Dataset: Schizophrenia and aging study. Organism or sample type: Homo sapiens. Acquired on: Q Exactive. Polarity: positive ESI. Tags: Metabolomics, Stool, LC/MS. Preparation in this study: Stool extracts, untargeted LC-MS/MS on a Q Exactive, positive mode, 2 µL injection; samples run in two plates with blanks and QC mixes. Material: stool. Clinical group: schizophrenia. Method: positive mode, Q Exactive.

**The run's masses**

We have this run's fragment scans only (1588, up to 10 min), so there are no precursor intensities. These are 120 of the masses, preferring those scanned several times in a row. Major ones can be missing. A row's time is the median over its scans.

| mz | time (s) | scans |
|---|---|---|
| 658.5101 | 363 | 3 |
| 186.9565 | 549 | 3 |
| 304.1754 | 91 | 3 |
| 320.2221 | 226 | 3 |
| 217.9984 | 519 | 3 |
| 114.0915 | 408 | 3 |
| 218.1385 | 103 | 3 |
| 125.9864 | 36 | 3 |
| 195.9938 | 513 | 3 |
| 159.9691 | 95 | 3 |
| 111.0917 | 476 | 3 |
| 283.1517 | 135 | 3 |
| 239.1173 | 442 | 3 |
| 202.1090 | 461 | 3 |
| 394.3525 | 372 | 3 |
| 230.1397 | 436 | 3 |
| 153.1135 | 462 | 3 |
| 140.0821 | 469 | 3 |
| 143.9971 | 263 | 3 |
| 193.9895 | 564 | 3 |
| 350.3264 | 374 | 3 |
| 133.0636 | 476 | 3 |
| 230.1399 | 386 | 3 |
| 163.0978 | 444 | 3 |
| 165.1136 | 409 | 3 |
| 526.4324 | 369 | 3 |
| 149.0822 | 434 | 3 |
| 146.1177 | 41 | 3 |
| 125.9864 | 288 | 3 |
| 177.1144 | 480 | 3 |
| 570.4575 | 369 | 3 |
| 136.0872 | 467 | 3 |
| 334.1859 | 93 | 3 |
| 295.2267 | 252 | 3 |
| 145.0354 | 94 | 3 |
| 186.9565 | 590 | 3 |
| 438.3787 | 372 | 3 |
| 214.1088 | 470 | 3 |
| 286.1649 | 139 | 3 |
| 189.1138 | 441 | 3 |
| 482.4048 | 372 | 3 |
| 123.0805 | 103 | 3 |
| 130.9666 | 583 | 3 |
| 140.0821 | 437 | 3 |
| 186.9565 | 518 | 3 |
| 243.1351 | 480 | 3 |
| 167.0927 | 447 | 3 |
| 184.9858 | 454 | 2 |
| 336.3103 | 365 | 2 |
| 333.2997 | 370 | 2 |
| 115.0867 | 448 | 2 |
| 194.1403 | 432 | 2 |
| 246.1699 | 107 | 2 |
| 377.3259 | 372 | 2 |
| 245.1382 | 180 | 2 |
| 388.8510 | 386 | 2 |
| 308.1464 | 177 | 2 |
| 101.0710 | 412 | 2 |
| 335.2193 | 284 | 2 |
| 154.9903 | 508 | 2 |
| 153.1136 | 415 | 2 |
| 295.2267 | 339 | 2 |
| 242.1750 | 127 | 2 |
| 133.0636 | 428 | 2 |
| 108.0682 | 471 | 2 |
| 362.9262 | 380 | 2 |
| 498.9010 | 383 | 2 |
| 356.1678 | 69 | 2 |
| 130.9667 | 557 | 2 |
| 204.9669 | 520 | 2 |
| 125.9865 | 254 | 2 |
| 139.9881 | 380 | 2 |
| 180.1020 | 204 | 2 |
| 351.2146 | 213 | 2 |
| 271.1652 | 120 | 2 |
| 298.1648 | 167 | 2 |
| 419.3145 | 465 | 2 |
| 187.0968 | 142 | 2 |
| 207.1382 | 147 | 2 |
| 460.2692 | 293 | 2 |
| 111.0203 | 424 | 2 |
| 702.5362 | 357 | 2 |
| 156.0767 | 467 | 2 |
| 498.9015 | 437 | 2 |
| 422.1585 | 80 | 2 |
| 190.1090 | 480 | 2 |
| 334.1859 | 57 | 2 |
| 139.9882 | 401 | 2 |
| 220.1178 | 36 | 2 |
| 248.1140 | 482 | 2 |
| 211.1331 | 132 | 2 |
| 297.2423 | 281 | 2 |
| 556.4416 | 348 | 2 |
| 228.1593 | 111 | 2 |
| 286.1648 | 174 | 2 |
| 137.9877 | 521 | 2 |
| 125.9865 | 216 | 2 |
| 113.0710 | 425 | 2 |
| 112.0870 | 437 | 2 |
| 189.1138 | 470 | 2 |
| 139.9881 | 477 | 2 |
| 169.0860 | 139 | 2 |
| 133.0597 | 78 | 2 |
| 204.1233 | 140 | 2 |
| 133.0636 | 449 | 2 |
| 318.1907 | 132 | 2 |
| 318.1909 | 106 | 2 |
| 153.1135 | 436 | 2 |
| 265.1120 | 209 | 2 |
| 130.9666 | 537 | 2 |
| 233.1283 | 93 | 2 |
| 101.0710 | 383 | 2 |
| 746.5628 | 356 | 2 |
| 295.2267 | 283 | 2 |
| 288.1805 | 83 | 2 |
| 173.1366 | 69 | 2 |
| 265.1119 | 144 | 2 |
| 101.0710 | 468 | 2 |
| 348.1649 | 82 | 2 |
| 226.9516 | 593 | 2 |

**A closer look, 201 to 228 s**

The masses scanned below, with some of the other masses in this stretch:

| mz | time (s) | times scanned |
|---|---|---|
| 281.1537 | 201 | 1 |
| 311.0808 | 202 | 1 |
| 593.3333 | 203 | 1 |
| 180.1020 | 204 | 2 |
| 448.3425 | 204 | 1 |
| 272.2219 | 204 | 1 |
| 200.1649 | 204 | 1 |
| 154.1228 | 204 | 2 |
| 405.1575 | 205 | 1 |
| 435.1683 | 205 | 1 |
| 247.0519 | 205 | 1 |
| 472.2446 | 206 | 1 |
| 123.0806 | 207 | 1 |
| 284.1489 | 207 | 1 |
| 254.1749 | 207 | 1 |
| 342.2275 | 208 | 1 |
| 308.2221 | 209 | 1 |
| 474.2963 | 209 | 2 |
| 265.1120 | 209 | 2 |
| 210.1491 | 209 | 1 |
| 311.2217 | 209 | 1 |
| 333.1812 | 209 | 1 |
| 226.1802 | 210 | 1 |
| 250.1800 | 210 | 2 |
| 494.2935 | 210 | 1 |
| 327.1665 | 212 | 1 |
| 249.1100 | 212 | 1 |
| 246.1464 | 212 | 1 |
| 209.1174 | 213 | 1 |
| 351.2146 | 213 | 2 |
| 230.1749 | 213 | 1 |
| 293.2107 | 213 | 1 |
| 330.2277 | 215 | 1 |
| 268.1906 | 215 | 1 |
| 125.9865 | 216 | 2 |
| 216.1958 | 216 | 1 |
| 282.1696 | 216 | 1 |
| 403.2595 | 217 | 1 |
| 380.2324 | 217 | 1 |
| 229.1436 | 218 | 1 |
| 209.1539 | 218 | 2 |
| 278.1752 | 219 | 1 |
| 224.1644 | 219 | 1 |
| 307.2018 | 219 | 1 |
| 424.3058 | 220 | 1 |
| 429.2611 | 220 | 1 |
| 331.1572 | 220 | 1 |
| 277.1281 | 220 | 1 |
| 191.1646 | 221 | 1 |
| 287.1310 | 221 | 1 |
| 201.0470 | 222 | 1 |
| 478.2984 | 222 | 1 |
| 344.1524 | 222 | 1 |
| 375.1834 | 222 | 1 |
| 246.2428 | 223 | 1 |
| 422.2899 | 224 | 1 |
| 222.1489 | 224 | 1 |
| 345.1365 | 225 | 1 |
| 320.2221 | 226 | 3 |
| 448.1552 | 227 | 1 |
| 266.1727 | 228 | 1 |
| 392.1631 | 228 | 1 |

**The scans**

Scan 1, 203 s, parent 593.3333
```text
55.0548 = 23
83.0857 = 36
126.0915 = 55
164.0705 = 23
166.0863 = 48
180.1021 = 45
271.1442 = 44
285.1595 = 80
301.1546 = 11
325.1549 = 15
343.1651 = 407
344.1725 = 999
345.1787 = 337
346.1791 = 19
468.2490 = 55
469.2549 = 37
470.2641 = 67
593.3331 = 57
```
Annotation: Ion C33H45N4O6+, likely [M+H]+ of C33H44N4O6; structure open. (p = 0.73). Class: Tetrapyrroles and derivatives.
Possible structures for C33H44N4O6 [M+H]+ (probability): CCC1=C(C)C(Cc2[nH]c(C=C3N=C(CC4NC(=O)C(C)C4CC)C(C)=C3CCC(=O)O)c(CCC(=O)O)c2C)NC1=O (in silico) 0.16 | none of these 0.84
Peak assignments: 593.3331 C33H45N4O6+ (precursor) | 470.2641 C26H36N3O5+ | 468.2490 C26H34N3O5+ | 344.1725 C19H24N2O4+• | 343.1651 C19H23N2O4+ | 285.1595 C17H21N2O2+ | 271.1442 C16H19N2O2+ | 180.1021 C10H14NO2+ | 166.0863 C9H12NO2+ | 126.0915 C7H12NO+

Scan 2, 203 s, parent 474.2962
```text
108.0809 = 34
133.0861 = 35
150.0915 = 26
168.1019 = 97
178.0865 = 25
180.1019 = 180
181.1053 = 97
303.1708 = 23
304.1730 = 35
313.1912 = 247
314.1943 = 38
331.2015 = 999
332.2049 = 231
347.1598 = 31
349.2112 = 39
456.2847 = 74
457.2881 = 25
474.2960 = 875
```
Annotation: Ranked ion formulas (unconfirmed): C26H40N3O5+, score 0.70. Top candidate: [M+H]+ of C26H39N3O5. Under C26H40N3O5+: fragment formulas: 456.2847 C26H38N3O4+, 331.2015 C19H27N2O3+, 313.1912 C19H25N2O2+, 180.1019 C10H14NO2+, 168.1019 C9H14NO2+. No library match.

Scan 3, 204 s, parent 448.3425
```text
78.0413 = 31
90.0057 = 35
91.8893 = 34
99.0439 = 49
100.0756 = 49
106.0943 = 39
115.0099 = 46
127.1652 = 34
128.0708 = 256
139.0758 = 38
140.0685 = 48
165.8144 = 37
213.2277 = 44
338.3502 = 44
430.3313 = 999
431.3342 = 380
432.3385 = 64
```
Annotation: Composition C27H46NO4+; not identified further. (p = 0.94). Class: Steroids and steroid derivatives. This scan alone may not settle the call.
Peak assignments: 430.3313 C27H44NO3+ loss of H2O | 128.0708 C6H10NO2+ | 100.0756 C5H10NO+ | 99.0439 C5H7O2+

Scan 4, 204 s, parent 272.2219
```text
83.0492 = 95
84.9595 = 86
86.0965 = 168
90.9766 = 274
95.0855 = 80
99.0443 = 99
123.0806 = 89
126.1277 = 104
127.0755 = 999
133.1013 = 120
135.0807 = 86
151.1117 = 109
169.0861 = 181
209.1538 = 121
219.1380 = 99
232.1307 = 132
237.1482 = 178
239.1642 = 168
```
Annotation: Ion formula probably C15H30NO3+. (p = 0.88).
Peak assignments: 209.1538 C13H21O2+ | 135.0807 C9H11O+ | 133.1013 C10H13+ | 127.0755 C7H11O2+ | 126.1277 C8H16N+ | 123.0806 C8H11O+ | 99.0443 C5H7O2+ | 95.0855 C7H11+ | 86.0965 C5H12N+ | 83.0492 C5H7O+

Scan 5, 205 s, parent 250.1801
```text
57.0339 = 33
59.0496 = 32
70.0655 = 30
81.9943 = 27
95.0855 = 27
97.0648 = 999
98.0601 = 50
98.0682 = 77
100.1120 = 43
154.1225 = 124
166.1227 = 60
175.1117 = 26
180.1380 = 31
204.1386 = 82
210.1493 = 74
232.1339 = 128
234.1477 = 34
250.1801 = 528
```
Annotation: Ion formula probably C15H24NO2+. This scan alone may not settle the call. (p = 0.90).
Peak assignments: 250.1801 C15H24NO2+ (precursor) | 210.1493 C12H20NO2+ loss of C3H4 | 204.1386 C13H18NO+ loss of C2H6O | 166.1227 C10H16NO+ loss of C5H8O | 154.1225 C9H16NO+ loss of C6H8O | 100.1120 C6H14N+ | 98.0601 C5H8NO+ | 97.0648 C6H9O+

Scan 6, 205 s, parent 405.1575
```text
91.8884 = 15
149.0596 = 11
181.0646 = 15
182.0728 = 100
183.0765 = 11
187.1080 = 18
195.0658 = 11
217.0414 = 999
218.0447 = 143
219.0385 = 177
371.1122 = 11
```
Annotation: Ion C21H26ClN2O4+, likely [M+H]+ of C21H25ClN2O4; structure open. (p = 0.98).
Possible structures for C21H25ClN2O4 [M+H]+ (probability): O=C(O)COCCN1CCN(C(c2ccc(Cl)cc2)c2cccc(O)c2)CC1 (in silico) 0.14 | O=C(O)COCCN1CCN(C(c2ccccc2)c2ccc(Cl)c(O)c2)CC1 (in silico) 0.08 | none of these 0.78
Peak assignments: 217.0414 C13H10ClO+ | 182.0728 C10H13ClN+

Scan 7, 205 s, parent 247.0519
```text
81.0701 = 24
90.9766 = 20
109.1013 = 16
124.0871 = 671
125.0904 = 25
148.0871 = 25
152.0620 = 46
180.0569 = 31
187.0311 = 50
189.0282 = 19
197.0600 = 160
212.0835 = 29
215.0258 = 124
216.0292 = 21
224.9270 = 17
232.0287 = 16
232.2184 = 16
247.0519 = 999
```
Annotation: Precursor loses CH4O to 215.0258. No confident formula. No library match.

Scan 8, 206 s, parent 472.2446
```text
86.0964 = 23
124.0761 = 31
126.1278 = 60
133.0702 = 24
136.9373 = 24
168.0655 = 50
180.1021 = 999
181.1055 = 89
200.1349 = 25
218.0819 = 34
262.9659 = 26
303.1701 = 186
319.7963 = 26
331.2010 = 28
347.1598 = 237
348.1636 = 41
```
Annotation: Ion C25H34N3O6+, likely [M+H]+ of C25H33N3O6; structure open. This scan alone may not settle the call. (p = 0.81).
Peak assignments: 347.1598 C18H23N2O5+ | 303.1701 C17H23N2O3+ | 180.1021 C10H14NO2+ | 168.0655 C8H10NO3+ | 126.1278 C8H16N+

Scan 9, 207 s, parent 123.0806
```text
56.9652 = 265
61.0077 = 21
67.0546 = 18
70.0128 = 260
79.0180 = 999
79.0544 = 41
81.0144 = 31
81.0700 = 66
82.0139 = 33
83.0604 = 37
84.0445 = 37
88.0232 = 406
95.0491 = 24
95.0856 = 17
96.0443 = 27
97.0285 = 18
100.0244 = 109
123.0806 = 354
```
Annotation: Ion C8H11O+, likely [M+H]+ of C8H10O; structure open.

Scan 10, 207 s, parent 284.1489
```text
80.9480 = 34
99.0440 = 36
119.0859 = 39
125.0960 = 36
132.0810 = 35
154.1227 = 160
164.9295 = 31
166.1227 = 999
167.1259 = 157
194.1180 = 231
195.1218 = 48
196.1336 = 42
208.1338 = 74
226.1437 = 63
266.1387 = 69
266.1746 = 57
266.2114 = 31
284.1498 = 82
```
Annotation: Ion formula probably C14H22NO5+. (p = 0.63).
Peak assignments: 284.1498 C14H22NO5+ (precursor) | 266.1387 C14H20NO4+ loss of H2O | 226.1437 C12H20NO3+ loss of C2H2O2 | 208.1338 C12H18NO2+ loss of C2H4O3 | 196.1336 C11H18NO2+ loss of C3H4O3 | 194.1180 C11H16NO2+ loss of C3H6O3 | 166.1227 C10H16NO+ | 154.1227 C9H16NO+

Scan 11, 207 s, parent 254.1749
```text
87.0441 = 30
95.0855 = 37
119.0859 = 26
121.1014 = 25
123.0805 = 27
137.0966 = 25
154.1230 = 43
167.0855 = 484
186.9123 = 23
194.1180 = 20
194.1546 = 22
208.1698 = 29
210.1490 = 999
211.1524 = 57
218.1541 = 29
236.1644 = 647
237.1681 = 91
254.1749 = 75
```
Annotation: Ion C14H24NO3+, likely [M+H]+ of C14H23NO3; structure open. (p = 0.84).
Possible structures for C14H23NO3 [M+H]+ (probability): CC(C)CC1C(=O)NC(=O)CC12CCOC(C)C2 0.07 | CCCC(O)=C1C(=O)CC(C)(C)CC1=NCCO 0.04 | none of these 0.89
Peak assignments: 254.1749 C14H24NO3+ (precursor) | 236.1644 C14H22NO2+ loss of H2O | 210.1490 C12H20NO2+ loss of C2H4O | 154.1230 C9H16NO+

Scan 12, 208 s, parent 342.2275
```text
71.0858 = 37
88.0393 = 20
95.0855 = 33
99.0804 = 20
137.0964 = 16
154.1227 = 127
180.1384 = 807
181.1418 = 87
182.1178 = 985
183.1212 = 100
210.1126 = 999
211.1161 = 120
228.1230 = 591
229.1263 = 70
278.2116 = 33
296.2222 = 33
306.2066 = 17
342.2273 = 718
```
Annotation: Ion C18H32NO5+, likely [M+H]+ of C18H31NO5; structure open. (p = 0.86).
Peak assignments: 342.2273 C18H32NO5+ (precursor) | 228.1230 C11H18NO4+ | 210.1126 C11H16NO3+ | 182.1178 C10H16NO2+ | 180.1384 C11H18NO+ | 154.1227 C9H16NO+

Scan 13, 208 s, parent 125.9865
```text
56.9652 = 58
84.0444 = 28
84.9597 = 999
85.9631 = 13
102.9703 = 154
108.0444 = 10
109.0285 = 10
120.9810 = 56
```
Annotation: Probably not a sample metabolite as such: calcium adduct ion, CaC3H4NO2+. (p = 0.65)

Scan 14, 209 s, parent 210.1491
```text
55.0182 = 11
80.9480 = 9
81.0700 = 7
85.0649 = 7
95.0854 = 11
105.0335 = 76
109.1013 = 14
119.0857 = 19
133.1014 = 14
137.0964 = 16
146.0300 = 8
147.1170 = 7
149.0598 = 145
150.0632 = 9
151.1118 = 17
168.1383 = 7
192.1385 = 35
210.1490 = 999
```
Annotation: Ion formula probably C12H20NO2+. (p = 0.83).
Peak assignments: 210.1490 C12H20NO2+ (precursor) | 192.1385 C12H18NO+ loss of H2O | 168.1383 C10H18NO+ loss of C2H2O | 151.1118 C10H15O+ loss of C2H5NO | 147.1170 C11H15+ loss of CH5NO2 | 137.0964 C9H13O+ loss of C3H7NO | 133.1014 C10H13+ loss of C2H7NO2 | 119.0857 C9H11+ loss of C3H9NO2 | 109.1013 C8H13+ | 105.0335 C7H5O+ | 95.0854 C7H11+ | 85.0649 C5H9O+ | 81.0700 C6H9+ | 55.0182 C3H3O+

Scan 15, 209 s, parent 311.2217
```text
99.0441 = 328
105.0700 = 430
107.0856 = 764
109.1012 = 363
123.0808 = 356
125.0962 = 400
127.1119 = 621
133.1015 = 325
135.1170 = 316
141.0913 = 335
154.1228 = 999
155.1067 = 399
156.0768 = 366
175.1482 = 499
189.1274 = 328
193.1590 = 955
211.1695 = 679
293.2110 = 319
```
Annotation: Composition C18H31O4+; not identified further. (p = 1.00).
Peak assignments: 293.2110 C18H29O3+ loss of H2O | 211.1695 C13H23O2+ | 193.1590 C13H21O+ | 175.1482 C13H19+ | 155.1067 C9H15O2+ | 141.0913 C8H13O2+ | 135.1170 C10H15+ | 133.1015 C10H13+ | 127.1119 C8H15O+ | 125.0962 C8H13O+ | 123.0808 C8H11O+ | 109.1012 C8H13+ | 107.0856 C8H11+ | 105.0700 C8H9+ | 99.0441 C5H7O2+

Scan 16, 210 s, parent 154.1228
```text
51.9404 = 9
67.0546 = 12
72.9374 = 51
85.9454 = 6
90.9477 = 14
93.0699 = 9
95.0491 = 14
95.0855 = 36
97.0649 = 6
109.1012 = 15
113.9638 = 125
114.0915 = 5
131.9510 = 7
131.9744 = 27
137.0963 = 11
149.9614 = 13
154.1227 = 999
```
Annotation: Likely inorganic or metal-containing ion. (p = 0.80)

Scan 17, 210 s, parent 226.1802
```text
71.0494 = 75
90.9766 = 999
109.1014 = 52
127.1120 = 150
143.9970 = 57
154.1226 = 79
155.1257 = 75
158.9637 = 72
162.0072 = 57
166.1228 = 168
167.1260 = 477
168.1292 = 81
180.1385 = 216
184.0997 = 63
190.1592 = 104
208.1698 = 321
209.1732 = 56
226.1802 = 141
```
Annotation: Composition C13H24NO2+; not identified further. This scan alone may not settle the call. Some main peaks are unassigned, so the spectrum may be mixed.

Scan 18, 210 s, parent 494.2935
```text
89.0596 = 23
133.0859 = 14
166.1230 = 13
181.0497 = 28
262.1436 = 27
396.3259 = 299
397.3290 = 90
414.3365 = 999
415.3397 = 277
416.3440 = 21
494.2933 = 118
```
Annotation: Ion C27H44NO5S+, likely [M+H]+ of C27H43NO5S; structure open. (p = 0.81).
Peak assignments: 494.2933 C27H44NO5S+ (precursor) | 414.3365 C27H44NO2+ loss of SO3 | 396.3259 C27H42NO+ loss of H2O4S

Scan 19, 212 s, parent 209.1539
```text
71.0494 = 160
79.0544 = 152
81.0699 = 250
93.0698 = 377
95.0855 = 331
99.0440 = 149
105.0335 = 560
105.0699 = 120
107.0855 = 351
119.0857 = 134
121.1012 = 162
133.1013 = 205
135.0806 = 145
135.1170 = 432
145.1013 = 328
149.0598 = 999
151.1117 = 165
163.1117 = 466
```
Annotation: Ion C13H21O2+, likely [M+H]+ of C13H20O2; structure open. (p = 0.82).
Possible structures for C13H20O2 [M+H]+ (probability): CC(=O)C=CC12OC1(C)CCCC2(C)C 0.12 | CC1=CC(=O)CC(C)(C)C1C=CC(C)O 0.06 | none of these 0.82
Peak assignments: 163.1117 C11H15O+ loss of C2H6O | 151.1117 C10H15O+ loss of C3H6O | 145.1013 C11H13+ | 135.1170 C10H15+ loss of C3H6O2 | 135.0806 C9H11O+ loss of C4H10O | 133.1013 C10H13+ loss of C3H8O2 | 121.1012 C9H13+ loss of C4H8O2 | 119.0857 C9H11+ loss of C4H10O2 | 107.0855 C8H11+ | 105.0699 C8H9+ | 105.0335 C7H5O+ | 99.0440 C5H7O2+ | 95.0855 C7H11+ | 93.0698 C7H9+ | 81.0699 C6H9+ | 79.0544 C6H7+ | 71.0494 C4H7O+

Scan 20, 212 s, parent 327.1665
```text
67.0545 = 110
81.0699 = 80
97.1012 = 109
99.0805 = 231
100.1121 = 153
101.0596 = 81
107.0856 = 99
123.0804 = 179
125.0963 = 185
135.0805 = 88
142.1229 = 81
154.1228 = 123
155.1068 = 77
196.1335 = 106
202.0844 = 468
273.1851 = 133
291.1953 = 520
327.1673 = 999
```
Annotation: Low-mass fragments fit 155.1068 C9H15O2+, 154.1228 C9H16NO+, 142.1229 C8H16NO+, 135.0805 C9H11O+, 125.0963 C8H13O+, 123.0804 C8H11O+, 107.0856 C8H11+, 101.0596 C5H9O2+, 100.1121 C6H14N+, 99.0805 C6H11O+, 97.1012 C7H13+, 81.0699 C6H9+, 67.0545 C5H7+. No confident formula. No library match.

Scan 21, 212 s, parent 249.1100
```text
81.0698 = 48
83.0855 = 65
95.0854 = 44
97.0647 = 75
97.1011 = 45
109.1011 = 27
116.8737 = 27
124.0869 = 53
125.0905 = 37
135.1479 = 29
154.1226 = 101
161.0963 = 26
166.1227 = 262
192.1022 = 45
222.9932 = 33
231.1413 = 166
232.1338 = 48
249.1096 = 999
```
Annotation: Composition C12H18NaO4+; not identified further. This scan alone may not settle the call.

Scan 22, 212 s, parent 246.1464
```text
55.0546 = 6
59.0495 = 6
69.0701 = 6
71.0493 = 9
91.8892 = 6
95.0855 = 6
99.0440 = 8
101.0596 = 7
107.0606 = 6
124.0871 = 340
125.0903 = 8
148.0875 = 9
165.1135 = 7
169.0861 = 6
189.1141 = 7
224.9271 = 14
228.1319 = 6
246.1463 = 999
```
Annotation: Composition C13H21NNaO2+; not identified further. Another ion of the same compound would help confirm this.

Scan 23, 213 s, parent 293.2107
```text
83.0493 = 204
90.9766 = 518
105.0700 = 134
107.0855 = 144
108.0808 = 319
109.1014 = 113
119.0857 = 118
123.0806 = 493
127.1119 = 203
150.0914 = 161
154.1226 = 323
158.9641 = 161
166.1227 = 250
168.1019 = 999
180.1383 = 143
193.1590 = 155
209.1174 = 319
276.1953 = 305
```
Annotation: Composition C18H29O3+; not identified further. This scan alone may not settle the call. Some main peaks are unassigned, so the spectrum may be mixed.

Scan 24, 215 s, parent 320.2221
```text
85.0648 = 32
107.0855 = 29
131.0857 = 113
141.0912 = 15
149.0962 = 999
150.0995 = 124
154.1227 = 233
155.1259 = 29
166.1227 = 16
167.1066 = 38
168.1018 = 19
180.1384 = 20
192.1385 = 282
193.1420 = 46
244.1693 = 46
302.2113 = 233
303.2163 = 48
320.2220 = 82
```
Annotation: Composition C19H30NO3+; not identified further. (p = 0.99).
Peak assignments: 320.2220 C19H30NO3+ (precursor) | 302.2113 C19H28NO2+ loss of H2O | 244.1693 C16H22NO+ loss of C3H8O2 | 192.1385 C12H18NO+ | 154.1227 C9H16NO+ | 149.0962 C10H13O+ | 131.0857 C10H11+

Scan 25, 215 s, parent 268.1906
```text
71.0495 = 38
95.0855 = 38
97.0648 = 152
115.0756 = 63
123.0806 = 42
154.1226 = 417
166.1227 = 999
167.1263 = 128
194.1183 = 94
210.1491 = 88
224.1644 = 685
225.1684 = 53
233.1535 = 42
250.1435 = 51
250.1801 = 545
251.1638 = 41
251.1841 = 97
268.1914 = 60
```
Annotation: Composition C15H26NO3+; not identified further. (p = 1.00).
Peak assignments: 268.1914 C15H26NO3+ (precursor) | 251.1638 C15H23O3+ loss of NH3 | 250.1801 C15H24NO2+ loss of H2O | 233.1535 C15H21O2+ loss of H2O + NH3 | 224.1644 C13H22NO2+ loss of C2H4O | 210.1491 C12H20NO2+ loss of C3H6O | 194.1183 C11H16NO2+ loss of C4H10O | 166.1227 C10H16NO+ | 154.1226 C9H16NO+ | 123.0806 C8H11O+ | 115.0756 C6H11O2+ | 97.0648 C6H9O+

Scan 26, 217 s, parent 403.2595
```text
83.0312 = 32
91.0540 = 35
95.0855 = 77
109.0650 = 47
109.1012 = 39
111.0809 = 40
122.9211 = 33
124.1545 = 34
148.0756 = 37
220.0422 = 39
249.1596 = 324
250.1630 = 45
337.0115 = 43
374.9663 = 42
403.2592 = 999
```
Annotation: Low-mass fragments fit 111.0809 C7H11O+, 109.1012 C8H13+, 109.0650 C7H9O+, 95.0855 C7H11+, 91.0540 C7H7+. Ranked ion formulas (unconfirmed): C23H35N2O4+, score 0.22. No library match.

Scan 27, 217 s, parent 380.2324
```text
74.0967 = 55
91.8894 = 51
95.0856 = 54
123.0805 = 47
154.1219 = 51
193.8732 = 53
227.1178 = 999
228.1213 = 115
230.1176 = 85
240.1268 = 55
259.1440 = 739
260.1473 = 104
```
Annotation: Low-mass fragments fit 95.0856 C7H11+, 74.0967 C4H12N+. Ranked ion formulas (unconfirmed): C23H30N3O2+, score 0.14. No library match.

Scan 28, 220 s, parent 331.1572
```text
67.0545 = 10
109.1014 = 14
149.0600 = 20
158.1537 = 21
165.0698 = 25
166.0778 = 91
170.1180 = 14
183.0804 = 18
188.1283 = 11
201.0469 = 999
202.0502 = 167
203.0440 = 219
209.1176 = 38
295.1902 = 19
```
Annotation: [M+H]+ of C19H23ClN2O, probably 2-[4-[(4-chlorophenyl)-phenylmethyl]piperazin-1-yl]ethanol, OCCN1CCN(C(c2ccccc2)c2ccc(Cl)cc2)CC1. (p = 0.73).
Possible structures for C19H23ClN2O [M+H]+ (probability): 2-[4-[(4-chlorophenyl)-phenylmethyl]piperazin-1-yl]ethanol, OCCN1CCN(C(c2ccccc2)c2ccc(Cl)cc2)CC1 0.73 | none of these 0.27
Peak assignments: 201.0469 C13H10Cl+ (*C(c1ccccc1)c1ccc(Cl)cc1)

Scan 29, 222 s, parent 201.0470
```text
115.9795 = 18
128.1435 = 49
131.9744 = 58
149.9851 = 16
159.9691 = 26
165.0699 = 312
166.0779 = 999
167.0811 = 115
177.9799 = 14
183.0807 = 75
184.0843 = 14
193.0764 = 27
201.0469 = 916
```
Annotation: Ion formula probably C13H10Cl+. This scan alone may not settle the call. (p = 0.87).
Peak assignments: 201.0469 C13H10Cl+ (precursor) | 166.0779 C13H10+• | 165.0699 C13H9+ loss of HCl

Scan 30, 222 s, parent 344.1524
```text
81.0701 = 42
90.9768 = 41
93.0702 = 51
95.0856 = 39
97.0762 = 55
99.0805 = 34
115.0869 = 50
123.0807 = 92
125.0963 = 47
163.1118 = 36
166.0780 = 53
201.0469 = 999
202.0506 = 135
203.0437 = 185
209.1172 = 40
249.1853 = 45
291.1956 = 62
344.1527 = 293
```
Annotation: Ranked ion formulas (unconfirmed): C19H23ClN3O+, score 0.52. Top candidate: [M+H]+ of C19H22ClN3O. Under C19H23ClN3O+: assigned ions: 201.0469 C13H10Cl+, 125.0963 C8H13O+, 123.0807 C8H11O+, 115.0869 C5H11N2O+, 97.0762 C5H9N2+, 93.0702 C7H9+, 81.0701 C6H9+. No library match.

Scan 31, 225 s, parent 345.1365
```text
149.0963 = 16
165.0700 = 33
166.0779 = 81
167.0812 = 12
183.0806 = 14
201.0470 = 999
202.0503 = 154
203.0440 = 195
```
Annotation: [M+H]+ of C19H21ClN2O2, probably De(carboxymethoxy) cetirizine acetic acid, O=C(O)CN1CCN(C(c2ccccc2)c2ccc(Cl)cc2)CC1. (p = 0.77). Class: Benzene and substituted derivatives.
Possible structures for C19H21ClN2O2 [M+H]+ (probability): De(carboxymethoxy) cetirizine acetic acid, O=C(O)CN1CCN(C(c2ccccc2)c2ccc(Cl)cc2)CC1 0.77 | none of these 0.23
Peak assignments: 201.0470 C13H10Cl+ (*C(c1ccccc1)c1ccc(Cl)cc1)

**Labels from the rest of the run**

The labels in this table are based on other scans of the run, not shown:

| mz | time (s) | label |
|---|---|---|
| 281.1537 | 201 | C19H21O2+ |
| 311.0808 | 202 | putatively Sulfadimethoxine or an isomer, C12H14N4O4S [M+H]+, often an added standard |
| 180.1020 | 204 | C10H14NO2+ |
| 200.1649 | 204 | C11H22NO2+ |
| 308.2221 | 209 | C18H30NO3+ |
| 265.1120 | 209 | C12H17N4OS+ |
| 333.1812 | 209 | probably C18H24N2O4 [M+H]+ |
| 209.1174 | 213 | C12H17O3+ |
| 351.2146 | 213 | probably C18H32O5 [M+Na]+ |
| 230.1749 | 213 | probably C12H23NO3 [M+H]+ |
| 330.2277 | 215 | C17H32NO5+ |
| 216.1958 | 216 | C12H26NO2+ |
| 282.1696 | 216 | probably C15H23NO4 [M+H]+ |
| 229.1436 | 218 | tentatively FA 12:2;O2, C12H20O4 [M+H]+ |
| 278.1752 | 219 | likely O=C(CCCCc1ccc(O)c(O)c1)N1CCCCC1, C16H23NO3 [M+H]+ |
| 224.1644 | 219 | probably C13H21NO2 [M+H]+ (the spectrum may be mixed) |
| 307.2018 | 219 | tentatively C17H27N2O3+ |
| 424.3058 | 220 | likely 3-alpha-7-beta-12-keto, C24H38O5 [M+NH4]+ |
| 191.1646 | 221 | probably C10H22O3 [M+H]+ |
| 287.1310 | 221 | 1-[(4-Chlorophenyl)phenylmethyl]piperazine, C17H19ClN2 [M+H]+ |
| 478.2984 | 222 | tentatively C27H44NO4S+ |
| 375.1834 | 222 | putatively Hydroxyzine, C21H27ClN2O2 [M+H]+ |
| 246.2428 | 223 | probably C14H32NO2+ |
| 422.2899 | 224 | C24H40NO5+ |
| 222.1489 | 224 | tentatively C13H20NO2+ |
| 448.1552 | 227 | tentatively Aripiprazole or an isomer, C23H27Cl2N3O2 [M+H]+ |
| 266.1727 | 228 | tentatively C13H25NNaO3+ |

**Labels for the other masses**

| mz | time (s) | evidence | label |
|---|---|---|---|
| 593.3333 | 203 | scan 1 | probably C33H44N4O6 [M+H]+ |
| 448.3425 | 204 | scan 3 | probably C27H46NO4+ |
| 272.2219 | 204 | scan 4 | tentatively C15H30NO3+ |
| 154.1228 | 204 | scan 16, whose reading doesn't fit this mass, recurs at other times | unknown (perhaps background, or a peak's tail) |
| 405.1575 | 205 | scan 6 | probably C21H25ClN2O4 [M+H]+ |
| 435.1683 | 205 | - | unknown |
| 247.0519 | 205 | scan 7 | unknown |
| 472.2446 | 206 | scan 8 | probably C25H33N3O6 [M+H]+ |
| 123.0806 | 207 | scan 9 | probably C8H10O [M+H]+ |
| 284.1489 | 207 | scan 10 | tentatively C14H22NO5+ |
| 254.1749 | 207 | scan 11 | probably C14H23NO3 [M+H]+ |
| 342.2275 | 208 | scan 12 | probably C18H31NO5 [M+H]+ |
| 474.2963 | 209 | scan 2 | unknown |
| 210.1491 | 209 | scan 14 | tentatively C12H20NO2+ |
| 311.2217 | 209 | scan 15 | C18H31O4+ |
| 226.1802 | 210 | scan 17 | probably C13H24NO2+ (the spectrum may be mixed) |
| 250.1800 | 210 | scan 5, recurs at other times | tentatively C15H24NO2+ (perhaps background, or a peak's tail) |
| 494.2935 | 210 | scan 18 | probably C27H43NO5S [M+H]+ |
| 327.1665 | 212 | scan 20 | unknown |
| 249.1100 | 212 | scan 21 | probably C12H18NaO4+ |
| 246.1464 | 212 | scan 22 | probably C13H21NNaO2+ |
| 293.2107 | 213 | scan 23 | probably C18H29O3+ (the spectrum may be mixed) |
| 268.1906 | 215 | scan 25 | C15H26NO3+ |
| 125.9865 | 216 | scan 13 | probably a calcium adduct ion |
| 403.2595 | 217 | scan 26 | unknown |
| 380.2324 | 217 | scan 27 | unknown |
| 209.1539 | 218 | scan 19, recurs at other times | probably C13H20O2 [M+H]+ (perhaps background, or a peak's tail) |
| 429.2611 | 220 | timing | probably [M+Na]+ of the molecule that gives 424.3058 (likely 3-alpha-7-beta-12-keto) |
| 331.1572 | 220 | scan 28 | likely 2-[4-[(4-chlorophenyl)-phenylmethyl]piperazin-1-yl]ethanol, C19H23ClN2O [M+H]+ |
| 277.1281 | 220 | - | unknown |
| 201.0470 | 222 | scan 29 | tentatively C13H10Cl+ |
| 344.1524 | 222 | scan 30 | unknown |
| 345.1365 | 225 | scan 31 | likely De(carboxymethoxy) cetirizine acetic acid, C19H21ClN2O2 [M+H]+ |
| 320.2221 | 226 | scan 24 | C19H30NO3+ |
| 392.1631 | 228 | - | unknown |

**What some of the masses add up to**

- At 220 s, 2 masses probably come from one molecule, likely 3-alpha-7-beta-12-keto (C24H38O5): 424.3058 [M+NH4]+ and 429.2611 [M+Na]+.